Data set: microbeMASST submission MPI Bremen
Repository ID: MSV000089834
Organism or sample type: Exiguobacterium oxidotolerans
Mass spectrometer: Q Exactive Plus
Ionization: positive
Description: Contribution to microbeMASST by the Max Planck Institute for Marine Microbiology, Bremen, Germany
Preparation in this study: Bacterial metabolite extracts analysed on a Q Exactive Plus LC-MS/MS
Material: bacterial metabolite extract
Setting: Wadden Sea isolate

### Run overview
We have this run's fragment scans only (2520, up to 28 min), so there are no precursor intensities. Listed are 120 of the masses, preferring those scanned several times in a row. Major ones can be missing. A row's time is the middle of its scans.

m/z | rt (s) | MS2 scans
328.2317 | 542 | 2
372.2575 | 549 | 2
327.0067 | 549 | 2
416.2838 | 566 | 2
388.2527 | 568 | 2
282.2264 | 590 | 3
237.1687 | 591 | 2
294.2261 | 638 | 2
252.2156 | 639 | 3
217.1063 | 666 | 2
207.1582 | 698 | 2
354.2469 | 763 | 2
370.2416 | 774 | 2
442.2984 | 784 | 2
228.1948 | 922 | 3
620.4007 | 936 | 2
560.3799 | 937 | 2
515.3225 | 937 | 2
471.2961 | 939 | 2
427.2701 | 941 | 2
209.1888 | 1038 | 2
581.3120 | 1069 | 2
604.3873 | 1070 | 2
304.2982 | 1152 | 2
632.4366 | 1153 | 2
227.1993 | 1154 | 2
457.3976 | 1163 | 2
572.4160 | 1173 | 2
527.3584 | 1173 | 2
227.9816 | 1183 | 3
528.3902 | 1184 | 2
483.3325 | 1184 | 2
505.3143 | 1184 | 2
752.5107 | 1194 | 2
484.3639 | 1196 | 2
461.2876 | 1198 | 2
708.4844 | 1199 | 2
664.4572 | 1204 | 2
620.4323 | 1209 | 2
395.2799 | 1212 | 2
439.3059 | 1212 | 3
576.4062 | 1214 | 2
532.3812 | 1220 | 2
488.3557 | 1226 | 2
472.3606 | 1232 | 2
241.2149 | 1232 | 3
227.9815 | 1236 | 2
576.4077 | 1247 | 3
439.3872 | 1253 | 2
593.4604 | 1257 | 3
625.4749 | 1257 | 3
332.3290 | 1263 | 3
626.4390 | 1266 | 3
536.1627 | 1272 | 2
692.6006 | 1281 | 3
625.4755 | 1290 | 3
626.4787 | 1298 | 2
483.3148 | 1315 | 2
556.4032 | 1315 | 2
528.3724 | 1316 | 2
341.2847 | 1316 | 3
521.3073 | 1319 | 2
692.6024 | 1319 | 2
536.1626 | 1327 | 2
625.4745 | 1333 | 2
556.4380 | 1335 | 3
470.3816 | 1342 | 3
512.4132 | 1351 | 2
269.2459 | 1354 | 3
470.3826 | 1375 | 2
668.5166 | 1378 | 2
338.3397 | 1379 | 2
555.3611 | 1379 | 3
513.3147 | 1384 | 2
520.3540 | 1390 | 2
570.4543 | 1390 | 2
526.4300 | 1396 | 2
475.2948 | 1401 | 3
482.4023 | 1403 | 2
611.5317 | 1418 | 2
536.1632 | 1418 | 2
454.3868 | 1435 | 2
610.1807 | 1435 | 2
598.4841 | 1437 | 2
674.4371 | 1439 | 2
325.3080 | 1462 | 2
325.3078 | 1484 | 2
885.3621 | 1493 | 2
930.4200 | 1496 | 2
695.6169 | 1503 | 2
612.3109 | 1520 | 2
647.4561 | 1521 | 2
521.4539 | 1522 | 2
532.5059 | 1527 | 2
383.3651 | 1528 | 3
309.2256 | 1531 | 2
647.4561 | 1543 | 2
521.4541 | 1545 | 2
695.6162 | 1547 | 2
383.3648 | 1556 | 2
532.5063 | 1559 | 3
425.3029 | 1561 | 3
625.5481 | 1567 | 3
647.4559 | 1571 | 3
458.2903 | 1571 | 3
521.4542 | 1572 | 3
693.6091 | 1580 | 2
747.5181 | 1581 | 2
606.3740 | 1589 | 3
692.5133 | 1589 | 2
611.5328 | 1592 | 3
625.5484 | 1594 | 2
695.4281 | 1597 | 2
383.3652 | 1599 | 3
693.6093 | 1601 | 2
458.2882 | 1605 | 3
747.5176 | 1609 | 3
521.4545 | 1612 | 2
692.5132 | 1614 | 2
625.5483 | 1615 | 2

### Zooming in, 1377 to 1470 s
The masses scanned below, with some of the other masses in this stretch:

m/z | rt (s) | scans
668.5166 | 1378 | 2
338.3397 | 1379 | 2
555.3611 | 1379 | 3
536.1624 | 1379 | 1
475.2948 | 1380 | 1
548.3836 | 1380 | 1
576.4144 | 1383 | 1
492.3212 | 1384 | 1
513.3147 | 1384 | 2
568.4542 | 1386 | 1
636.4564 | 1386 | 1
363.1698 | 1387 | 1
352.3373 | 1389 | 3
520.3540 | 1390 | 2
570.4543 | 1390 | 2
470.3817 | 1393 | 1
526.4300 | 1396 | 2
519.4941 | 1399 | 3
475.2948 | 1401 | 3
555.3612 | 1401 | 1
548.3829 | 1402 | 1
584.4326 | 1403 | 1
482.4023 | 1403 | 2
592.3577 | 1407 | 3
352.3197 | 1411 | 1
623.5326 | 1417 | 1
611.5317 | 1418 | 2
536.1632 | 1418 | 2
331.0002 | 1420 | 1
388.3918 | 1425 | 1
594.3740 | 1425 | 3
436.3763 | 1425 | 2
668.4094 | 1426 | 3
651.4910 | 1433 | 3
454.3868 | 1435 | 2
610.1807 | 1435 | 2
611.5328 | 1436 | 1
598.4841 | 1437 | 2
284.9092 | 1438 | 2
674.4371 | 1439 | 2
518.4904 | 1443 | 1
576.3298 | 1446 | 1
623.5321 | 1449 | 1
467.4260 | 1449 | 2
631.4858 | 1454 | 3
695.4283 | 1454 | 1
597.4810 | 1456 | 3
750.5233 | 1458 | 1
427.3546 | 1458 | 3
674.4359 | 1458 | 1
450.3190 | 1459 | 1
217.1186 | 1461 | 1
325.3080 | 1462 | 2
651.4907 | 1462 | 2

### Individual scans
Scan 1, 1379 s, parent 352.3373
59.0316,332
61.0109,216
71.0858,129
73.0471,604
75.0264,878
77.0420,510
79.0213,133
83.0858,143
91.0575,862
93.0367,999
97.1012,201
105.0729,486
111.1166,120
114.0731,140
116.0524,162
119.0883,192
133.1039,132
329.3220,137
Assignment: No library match. No formula scored well. Low-mass fragments fit 111.1166 C8H15+, 97.1012 C7H13+, 83.0858 C6H11+, 71.0858 C5H11+.

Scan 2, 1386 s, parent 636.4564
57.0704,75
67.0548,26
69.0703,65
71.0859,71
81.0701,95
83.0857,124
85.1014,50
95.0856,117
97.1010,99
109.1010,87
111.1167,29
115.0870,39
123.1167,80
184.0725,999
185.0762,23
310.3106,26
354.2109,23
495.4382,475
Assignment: Ion formula C33H67NO8P+; adduct and structure open. Class: Glycerophospholipids.
Peaks: 57.0704 = C4H9+; 69.0703 = C5H9+; 71.0859 = C5H11+; 81.0701 = C6H9+; 83.0857 = C6H11+; 85.1014 = C6H13+; 95.0856 = C7H11+; 97.1010 = C7H13+; 109.1010 = C8H13+; 123.1167 = C9H15+; 184.0725 = C5H15NO4P+; 495.4382 = C31H59O4+ (loss of C2H8NO4P)

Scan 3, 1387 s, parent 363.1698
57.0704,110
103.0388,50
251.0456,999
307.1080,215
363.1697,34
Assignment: Ion formula C20H28O4P+; adduct and structure open. Class: Organic phosphoric acids and derivatives. Possibly formed in the source.
Peaks: 57.0704 = C4H9+; 251.0456 = C12H12O4P+ (loss of C8H16); 307.1080 = C16H20O4P+ (loss of C4H8); 363.1697 = C20H28O4P+ (precursor)

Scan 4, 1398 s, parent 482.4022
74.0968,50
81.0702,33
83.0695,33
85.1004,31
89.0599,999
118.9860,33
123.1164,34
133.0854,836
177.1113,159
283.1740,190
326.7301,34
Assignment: C25H56NO7+; most likely C25H52O7 as [M+NH4]+. No structure assigned. Class: Organooxygen compounds.
Chance of each structure for C25H52O7 [M+NH4]+: 0.28 CCCCCCCCCCCCCOCCOCCOCCOCCOCCOCCO; 0.06 CCCCCCCCCCCC(C)OCCOCCOCCOCCOCCOCCO (in silico); 0.66 other
Peaks: 283.1740 = C12H27O7+ (loss of C13H29N)

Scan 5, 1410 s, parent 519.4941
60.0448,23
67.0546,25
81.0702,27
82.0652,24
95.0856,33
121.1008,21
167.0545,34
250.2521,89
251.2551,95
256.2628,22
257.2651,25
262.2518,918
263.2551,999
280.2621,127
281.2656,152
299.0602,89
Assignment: Ion formula C34H64NO2+; adduct and structure open. What was isolated is the M+1 isotope of that ion.

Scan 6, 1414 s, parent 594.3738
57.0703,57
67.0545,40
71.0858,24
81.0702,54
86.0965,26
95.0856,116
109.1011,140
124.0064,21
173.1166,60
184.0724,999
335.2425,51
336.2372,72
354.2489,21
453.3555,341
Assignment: Ion formula probably C29H57NO9P+. Class: Glycerophospholipids.
Peaks: 57.0703 = C4H9+; 81.0702 = C6H9+; 95.0856 = C7H11+; 109.1011 = C8H13+; 173.1166 = C9H17O3+; 184.0724 = C5H15NO4P+; 335.2425 = C17H35O6+; 336.2372 = C16H34NO6+; 453.3555 = C27H49O5+ (loss of C2H8NO4P)

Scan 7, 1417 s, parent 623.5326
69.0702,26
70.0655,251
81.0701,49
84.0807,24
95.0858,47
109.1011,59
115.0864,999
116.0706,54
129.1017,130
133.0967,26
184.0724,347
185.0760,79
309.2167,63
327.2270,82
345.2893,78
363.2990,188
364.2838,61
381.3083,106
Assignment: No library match. No formula scored well. Low-mass fragments fit 129.1017 C6H13N2O+, 116.0706 C5H10NO2+, 115.0864 C5H11N2O+, 109.1011 C8H13+, 70.0655 C4H8N+.

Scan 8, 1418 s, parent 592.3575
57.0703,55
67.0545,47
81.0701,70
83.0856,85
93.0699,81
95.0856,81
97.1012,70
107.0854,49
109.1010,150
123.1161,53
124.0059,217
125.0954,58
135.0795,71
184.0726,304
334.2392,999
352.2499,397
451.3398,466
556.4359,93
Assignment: Ion formula probably C29H55NO9P+. This scan alone may not settle the call.

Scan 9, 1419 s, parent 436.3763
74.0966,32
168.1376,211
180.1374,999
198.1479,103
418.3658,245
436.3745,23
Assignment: Likely the lipid Cer 27:3;O2 (C27H49NO3, [M+H]+).
Peaks: 168.1376 = C10H18NO+; 180.1374 = C11H18NO+; 198.1479 = C11H20NO2+; 418.3658 = C27H48NO2+ (loss of H2O); 436.3745 = C27H50NO3+ (precursor)

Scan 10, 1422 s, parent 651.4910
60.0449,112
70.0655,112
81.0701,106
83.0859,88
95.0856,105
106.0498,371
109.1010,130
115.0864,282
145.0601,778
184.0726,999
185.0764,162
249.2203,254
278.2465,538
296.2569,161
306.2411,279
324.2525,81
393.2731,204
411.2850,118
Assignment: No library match. No formula scored well. Low-mass fragments fit 145.0601 C5H9N2O3+, 115.0864 C5H11N2O+, 109.1010 C8H13+, 106.0498 C3H8NO3+, 95.0856 C7H11+, 83.0859 C6H11+, 81.0701 C6H9+, 70.0655 C4H8N+.

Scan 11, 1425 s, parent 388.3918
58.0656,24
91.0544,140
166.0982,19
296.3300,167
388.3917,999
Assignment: [M]+ of C27H50N: N-Benzyldimethylstearyl ammonium, CCCCCCCCCCCCCCCCCC[N+](C)(C)Cc1ccccc1, or an isomer much like it. Class: Benzene and substituted derivatives.
Peaks: 58.0656 = C3H8N+; 91.0544 = C7H7+; 296.3300 = C20H42N+ (loss of C7H8); 388.3917 = C27H50N+ (precursor)

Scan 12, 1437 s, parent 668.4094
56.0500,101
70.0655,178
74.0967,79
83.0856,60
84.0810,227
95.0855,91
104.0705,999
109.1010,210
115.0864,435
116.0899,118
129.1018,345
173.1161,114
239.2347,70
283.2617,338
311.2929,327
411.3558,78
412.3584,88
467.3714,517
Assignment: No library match. No formula scored well. Low-mass fragments fit 129.1018 C6H13N2O+, 115.0864 C5H11N2O+, 109.1010 C8H13+, 104.0705 C4H10NO2+, 95.0855 C7H11+, 84.0810 C5H10N+, 83.0856 C6H11+, 74.0967 C4H12N+, 70.0655 C4H8N+.

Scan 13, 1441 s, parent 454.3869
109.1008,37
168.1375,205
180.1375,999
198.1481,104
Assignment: Ion formula probably C27H52NO4+.
Peaks: 168.1375 = C10H18NO+; 180.1375 = C11H18NO+; 198.1481 = C11H20NO2+

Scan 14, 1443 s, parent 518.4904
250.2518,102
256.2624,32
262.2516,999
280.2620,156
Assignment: C34H64NO2+; most likely C34H65NO3 as [M+H-H2O]+. No structure assigned.
Peaks: 250.2518 = C17H32N+; 262.2516 = C18H32N+; 280.2620 = C18H34NO+

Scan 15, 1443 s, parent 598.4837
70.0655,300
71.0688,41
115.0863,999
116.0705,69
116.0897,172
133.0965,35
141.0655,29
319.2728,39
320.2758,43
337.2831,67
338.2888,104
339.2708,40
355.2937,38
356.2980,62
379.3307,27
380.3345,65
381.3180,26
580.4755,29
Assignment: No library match. No formula scored well. Low-mass fragments fit 116.0705 C5H10NO2+, 115.0863 C5H11N2O+, 70.0655 C4H8N+.

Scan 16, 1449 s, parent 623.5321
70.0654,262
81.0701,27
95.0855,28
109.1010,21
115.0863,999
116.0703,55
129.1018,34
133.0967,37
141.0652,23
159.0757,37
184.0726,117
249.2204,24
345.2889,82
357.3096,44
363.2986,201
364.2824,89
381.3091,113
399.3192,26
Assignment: C37H71N2O5+; most likely C37H70N2O5 as [M+H]+. No structure assigned. Class: Carboxylic acids and derivatives.
Chance of each structure for C37H70N2O5 [M+H]+: 0.16 CCCCCCCC=CC(CCCCCCC(=O)NC(CCCN)C(=O)O)OC(=O)CCCCCCCCCCCCCC; 0.06 CCCCCCC=CCCCCCCCC(=O)OC(CCCCCCCC)CCCCCCC(=O)NC(CCCN)C(=O)O; 0.05 CCCCCCCCC=CCCCC(CCCCCCCC(=O)NC(CCCN)C(=O)O)OC(=O)CCCCCCCCC; 0.73 other
Peaks: 70.0654 = C4H8N+; 115.0863 = C5H11N2O+; 116.0703 = C5H10NO2+; 357.3096 = C20H41N2O3+; 363.2986 = C22H39N2O2+; 381.3091 = C22H41N2O3+

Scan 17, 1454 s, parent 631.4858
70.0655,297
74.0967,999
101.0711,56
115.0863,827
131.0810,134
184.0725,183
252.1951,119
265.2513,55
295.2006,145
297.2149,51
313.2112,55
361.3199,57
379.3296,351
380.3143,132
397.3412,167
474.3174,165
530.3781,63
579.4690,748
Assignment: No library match. Candidate ion formulas, none certain: C34H67N2O8+ 0.38. Low-mass fragments fit 131.0810 C5H11N2O2+, 115.0863 C5H11N2O+, 101.0711 C4H9N2O+, 74.0967 C4H12N+, 70.0655 C4H8N+.

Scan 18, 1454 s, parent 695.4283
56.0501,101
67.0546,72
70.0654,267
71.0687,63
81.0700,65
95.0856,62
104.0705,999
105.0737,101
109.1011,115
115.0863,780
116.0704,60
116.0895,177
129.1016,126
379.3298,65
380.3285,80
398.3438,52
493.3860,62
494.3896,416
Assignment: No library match. No formula scored well. Low-mass fragments fit 129.1016 C6H13N2O+, 116.0704 C5H10NO2+, 115.0863 C5H11N2O+, 109.1011 C8H13+, 104.0705 C4H10NO2+, 95.0856 C7H11+, 81.0700 C6H9+, 70.0654 C4H8N+, 67.0546 C5H7+.

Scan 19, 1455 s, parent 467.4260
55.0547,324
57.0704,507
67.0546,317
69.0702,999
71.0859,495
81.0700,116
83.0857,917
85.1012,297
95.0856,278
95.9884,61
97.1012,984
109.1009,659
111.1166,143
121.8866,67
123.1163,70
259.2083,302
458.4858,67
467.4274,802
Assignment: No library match. Candidate ion formulas, none certain: C30H59OS+ 0.45. Low-mass fragments fit 123.1163 C9H15+, 111.1166 C8H15+, 109.1009 C8H13+, 97.1012 C7H13+, 95.0856 C7H11+, 85.1012 C6H13+, 83.0857 C6H11+, 81.0700 C6H9+, 71.0859 C5H11+, 69.0702 C5H9+, 67.0546 C5H7+, 55.0547 C4H7+.

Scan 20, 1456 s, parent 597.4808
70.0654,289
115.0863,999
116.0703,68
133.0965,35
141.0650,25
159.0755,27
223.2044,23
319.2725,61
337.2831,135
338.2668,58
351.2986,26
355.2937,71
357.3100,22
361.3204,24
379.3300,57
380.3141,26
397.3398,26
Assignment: Ion formula probably C34H65N2O6+.
Peaks: 70.0654 = C4H8N+; 115.0863 = C5H11N2O+; 116.0703 = C5H10NO2+; 337.2831 = C20H37N2O2+; 355.2937 = C20H39N2O3+; 379.3300 = C23H43N2O2+

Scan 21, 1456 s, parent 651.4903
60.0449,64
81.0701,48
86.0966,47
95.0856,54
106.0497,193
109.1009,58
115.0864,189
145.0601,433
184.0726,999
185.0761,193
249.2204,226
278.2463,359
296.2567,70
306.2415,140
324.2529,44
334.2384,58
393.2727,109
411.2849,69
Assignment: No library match. No formula scored well. Low-mass fragments fit 145.0601 C5H9N2O3+, 115.0864 C5H11N2O+, 109.1009 C8H13+, 106.0497 C3H8NO3+, 95.0856 C7H11+, 60.0449 C2H6NO+.

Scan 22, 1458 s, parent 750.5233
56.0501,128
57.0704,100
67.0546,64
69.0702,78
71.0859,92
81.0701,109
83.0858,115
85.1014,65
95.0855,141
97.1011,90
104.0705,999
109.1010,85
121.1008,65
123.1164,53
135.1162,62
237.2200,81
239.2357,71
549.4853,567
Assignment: Tentatively the lipid PS 33:0 (C39H76NO10P, [M+H]+).
Peaks: 56.0501 = C3H6N+; 57.0704 = C4H9+; 67.0546 = C5H7+; 69.0702 = C5H9+; 71.0859 = C5H11+; 81.0701 = C6H9+; 83.0858 = C6H11+; 85.1014 = C6H13+; 95.0855 = C7H11+; 97.1011 = C7H13+; 104.0705 = C4H10NO2+; 109.1010 = C8H13+; 121.1008 = C9H13+; 123.1164 = C9H15+; 135.1162 = C10H15+; 237.2200 = C16H29O+; 239.2357 = C16H31O+; 549.4853 = C35H65O4+

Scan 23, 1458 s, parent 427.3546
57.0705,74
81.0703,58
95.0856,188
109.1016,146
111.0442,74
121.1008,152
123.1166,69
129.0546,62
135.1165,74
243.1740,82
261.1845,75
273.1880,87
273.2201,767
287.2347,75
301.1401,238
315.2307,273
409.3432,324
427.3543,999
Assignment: Ion formula C29H47O2+; adduct and structure open.
Peaks: 57.0705 = C4H9+; 81.0703 = C6H9+; 95.0856 = C7H11+; 109.1016 = C8H13+; 111.0442 = C6H7O2+; 121.1008 = C9H13+; 123.1166 = C9H15+; 135.1165 = C10H15+; 243.1740 = C17H23O+ (loss of C12H24O); 261.1845 = C17H25O2+ (loss of C12H22); 273.2201 = C19H29O+ (loss of C10H18O); 315.2307 = C21H31O2+ (loss of C8H16); 427.3543 = C29H47O2+ (precursor)

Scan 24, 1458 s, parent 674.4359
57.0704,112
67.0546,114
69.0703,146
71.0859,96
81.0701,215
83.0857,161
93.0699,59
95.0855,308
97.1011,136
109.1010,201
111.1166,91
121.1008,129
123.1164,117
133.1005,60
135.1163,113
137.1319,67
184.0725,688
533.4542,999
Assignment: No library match. Candidate ion formulas, none certain: C35H65NO9P+ 0.56. Assuming C35H65NO9P+: peaks explained: 533.4542 C34H61O4+, 184.0725 C5H15NO4P+, 137.1319 C10H17+, 135.1163 C10H15+, 133.1005 C10H13+, 123.1164 C9H15+, 121.1008 C9H13+, 111.1166 C8H15+, 109.1010 C8H13+, 97.1011 C7H13+, 95.0855 C7H11+, 93.0699 C7H9+, 83.0857 C6H11+, 81.0701 C6H9+, 71.0859 C5H11+, 69.0703 C5H9+, 67.0546 C5H7+, 57.0704 C4H9+.

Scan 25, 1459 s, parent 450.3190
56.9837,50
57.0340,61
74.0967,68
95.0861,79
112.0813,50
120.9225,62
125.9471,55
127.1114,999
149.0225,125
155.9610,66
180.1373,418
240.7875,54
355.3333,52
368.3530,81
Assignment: Ion formula C26H44NO5+; adduct and structure open.
Peaks: 57.0340 = C3H5O+; 74.0967 = C4H12N+; 95.0861 = C7H11+; 127.1114 = C8H15O+; 149.0225 = C8H5O3+; 180.1373 = C11H18NO+

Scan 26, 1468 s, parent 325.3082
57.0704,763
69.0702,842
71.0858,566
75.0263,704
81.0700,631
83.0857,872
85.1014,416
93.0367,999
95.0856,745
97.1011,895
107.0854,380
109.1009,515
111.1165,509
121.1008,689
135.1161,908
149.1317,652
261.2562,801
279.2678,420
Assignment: Ion formula probably C21H41O2+.
Peaks: 57.0704 = C4H9+; 69.0702 = C5H9+; 71.0858 = C5H11+; 81.0700 = C6H9+; 83.0857 = C6H11+; 85.1014 = C6H13+; 95.0856 = C7H11+; 97.1011 = C7H13+; 107.0854 = C8H11+; 109.1009 = C8H13+; 111.1165 = C8H15+; 121.1008 = C9H13+; 135.1161 = C10H15+; 149.1317 = C11H17+; 261.2562 = C19H33+; 279.2678 = C19H35O+ (loss of C2H6O)

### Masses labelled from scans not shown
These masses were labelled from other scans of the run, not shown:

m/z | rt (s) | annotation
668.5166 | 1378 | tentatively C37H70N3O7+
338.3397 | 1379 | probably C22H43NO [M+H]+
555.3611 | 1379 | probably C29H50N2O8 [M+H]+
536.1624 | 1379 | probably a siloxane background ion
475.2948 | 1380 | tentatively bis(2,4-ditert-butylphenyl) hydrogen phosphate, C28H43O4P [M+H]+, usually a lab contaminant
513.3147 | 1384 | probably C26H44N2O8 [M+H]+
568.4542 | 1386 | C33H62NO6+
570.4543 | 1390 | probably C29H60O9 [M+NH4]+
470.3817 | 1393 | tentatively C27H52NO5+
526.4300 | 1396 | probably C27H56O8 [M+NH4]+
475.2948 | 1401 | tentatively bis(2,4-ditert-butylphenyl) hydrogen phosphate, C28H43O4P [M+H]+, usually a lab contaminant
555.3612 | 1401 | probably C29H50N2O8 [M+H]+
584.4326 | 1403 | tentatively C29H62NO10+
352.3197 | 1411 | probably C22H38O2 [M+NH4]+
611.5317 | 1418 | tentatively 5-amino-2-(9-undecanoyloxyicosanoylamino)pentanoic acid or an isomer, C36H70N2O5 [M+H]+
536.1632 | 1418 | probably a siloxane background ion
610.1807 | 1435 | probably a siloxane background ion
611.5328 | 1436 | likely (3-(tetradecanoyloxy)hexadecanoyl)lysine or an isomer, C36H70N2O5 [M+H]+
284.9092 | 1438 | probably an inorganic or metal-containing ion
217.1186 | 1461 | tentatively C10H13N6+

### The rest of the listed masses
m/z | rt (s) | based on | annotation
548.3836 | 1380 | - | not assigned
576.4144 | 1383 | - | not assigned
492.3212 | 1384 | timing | probably [M+NH4]+ of the molecule that gives 475.2948 (C28H43O4P), usually a lab contaminant
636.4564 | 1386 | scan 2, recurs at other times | C33H67NO8P+ (perhaps background, or a peak's tail)
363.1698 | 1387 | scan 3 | C20H28O4P+
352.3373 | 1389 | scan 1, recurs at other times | not assigned (perhaps background, or a peak's tail)
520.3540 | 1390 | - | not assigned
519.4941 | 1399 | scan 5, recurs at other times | perhaps an isotope peak of C34H64NO2+ (perhaps background, or a peak's tail)
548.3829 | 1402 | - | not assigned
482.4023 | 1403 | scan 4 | probably C25H52O7 [M+NH4]+
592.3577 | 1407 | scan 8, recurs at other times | tentatively C29H55NO9P+ (perhaps background, or a peak's tail)
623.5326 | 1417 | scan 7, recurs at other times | not assigned (perhaps background, or a peak's tail)
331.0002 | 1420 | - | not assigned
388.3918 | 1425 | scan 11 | N-Benzyldimethylstearyl ammonium or an isomer, C27H50N [M]+, usually a lab contaminant
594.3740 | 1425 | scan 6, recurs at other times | tentatively C29H57NO9P+ (perhaps background, or a peak's tail)
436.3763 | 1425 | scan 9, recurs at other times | likely Cer 27:3;O2, C27H49NO3 [M+H]+ (perhaps background, or a peak's tail)
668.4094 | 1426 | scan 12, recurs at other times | not assigned (perhaps background, or a peak's tail)
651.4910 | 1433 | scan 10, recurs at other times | not assigned (perhaps background, or a peak's tail)
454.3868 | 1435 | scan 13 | tentatively C27H52NO4+
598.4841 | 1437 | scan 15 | not assigned
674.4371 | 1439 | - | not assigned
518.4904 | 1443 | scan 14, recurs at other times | probably C34H65NO3 [M+H-H2O]+ (perhaps background, or a peak's tail)
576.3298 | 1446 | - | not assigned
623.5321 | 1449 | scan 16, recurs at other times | probably C37H70N2O5 [M+H]+ (perhaps background, or a peak's tail)
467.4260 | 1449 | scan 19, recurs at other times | not assigned (perhaps background, or a peak's tail)
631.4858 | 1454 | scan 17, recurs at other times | not assigned (perhaps background, or a peak's tail)
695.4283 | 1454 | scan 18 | not assigned
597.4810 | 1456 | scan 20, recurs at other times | tentatively C34H65N2O6+ (perhaps background, or a peak's tail)
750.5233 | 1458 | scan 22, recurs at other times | tentatively PS 33:0, C39H76NO10P [M+H]+ (perhaps background, or a peak's tail)
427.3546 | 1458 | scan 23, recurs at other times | C29H47O2+ (perhaps background, or a peak's tail)
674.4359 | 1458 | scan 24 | not assigned
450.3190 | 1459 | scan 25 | C26H44NO5+
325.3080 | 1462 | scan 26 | tentatively C21H41O2+
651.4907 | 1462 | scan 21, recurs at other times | not assigned (perhaps background, or a peak's tail)

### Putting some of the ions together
- At 1380 s, 2 masses probably come from one molecule, tentatively bis(2,4-ditert-butylphenyl) hydrogen phosphate (C28H43O4P), usually a lab contaminant: 475.2948 [M+H]+ and 492.3212 [M+NH4]+.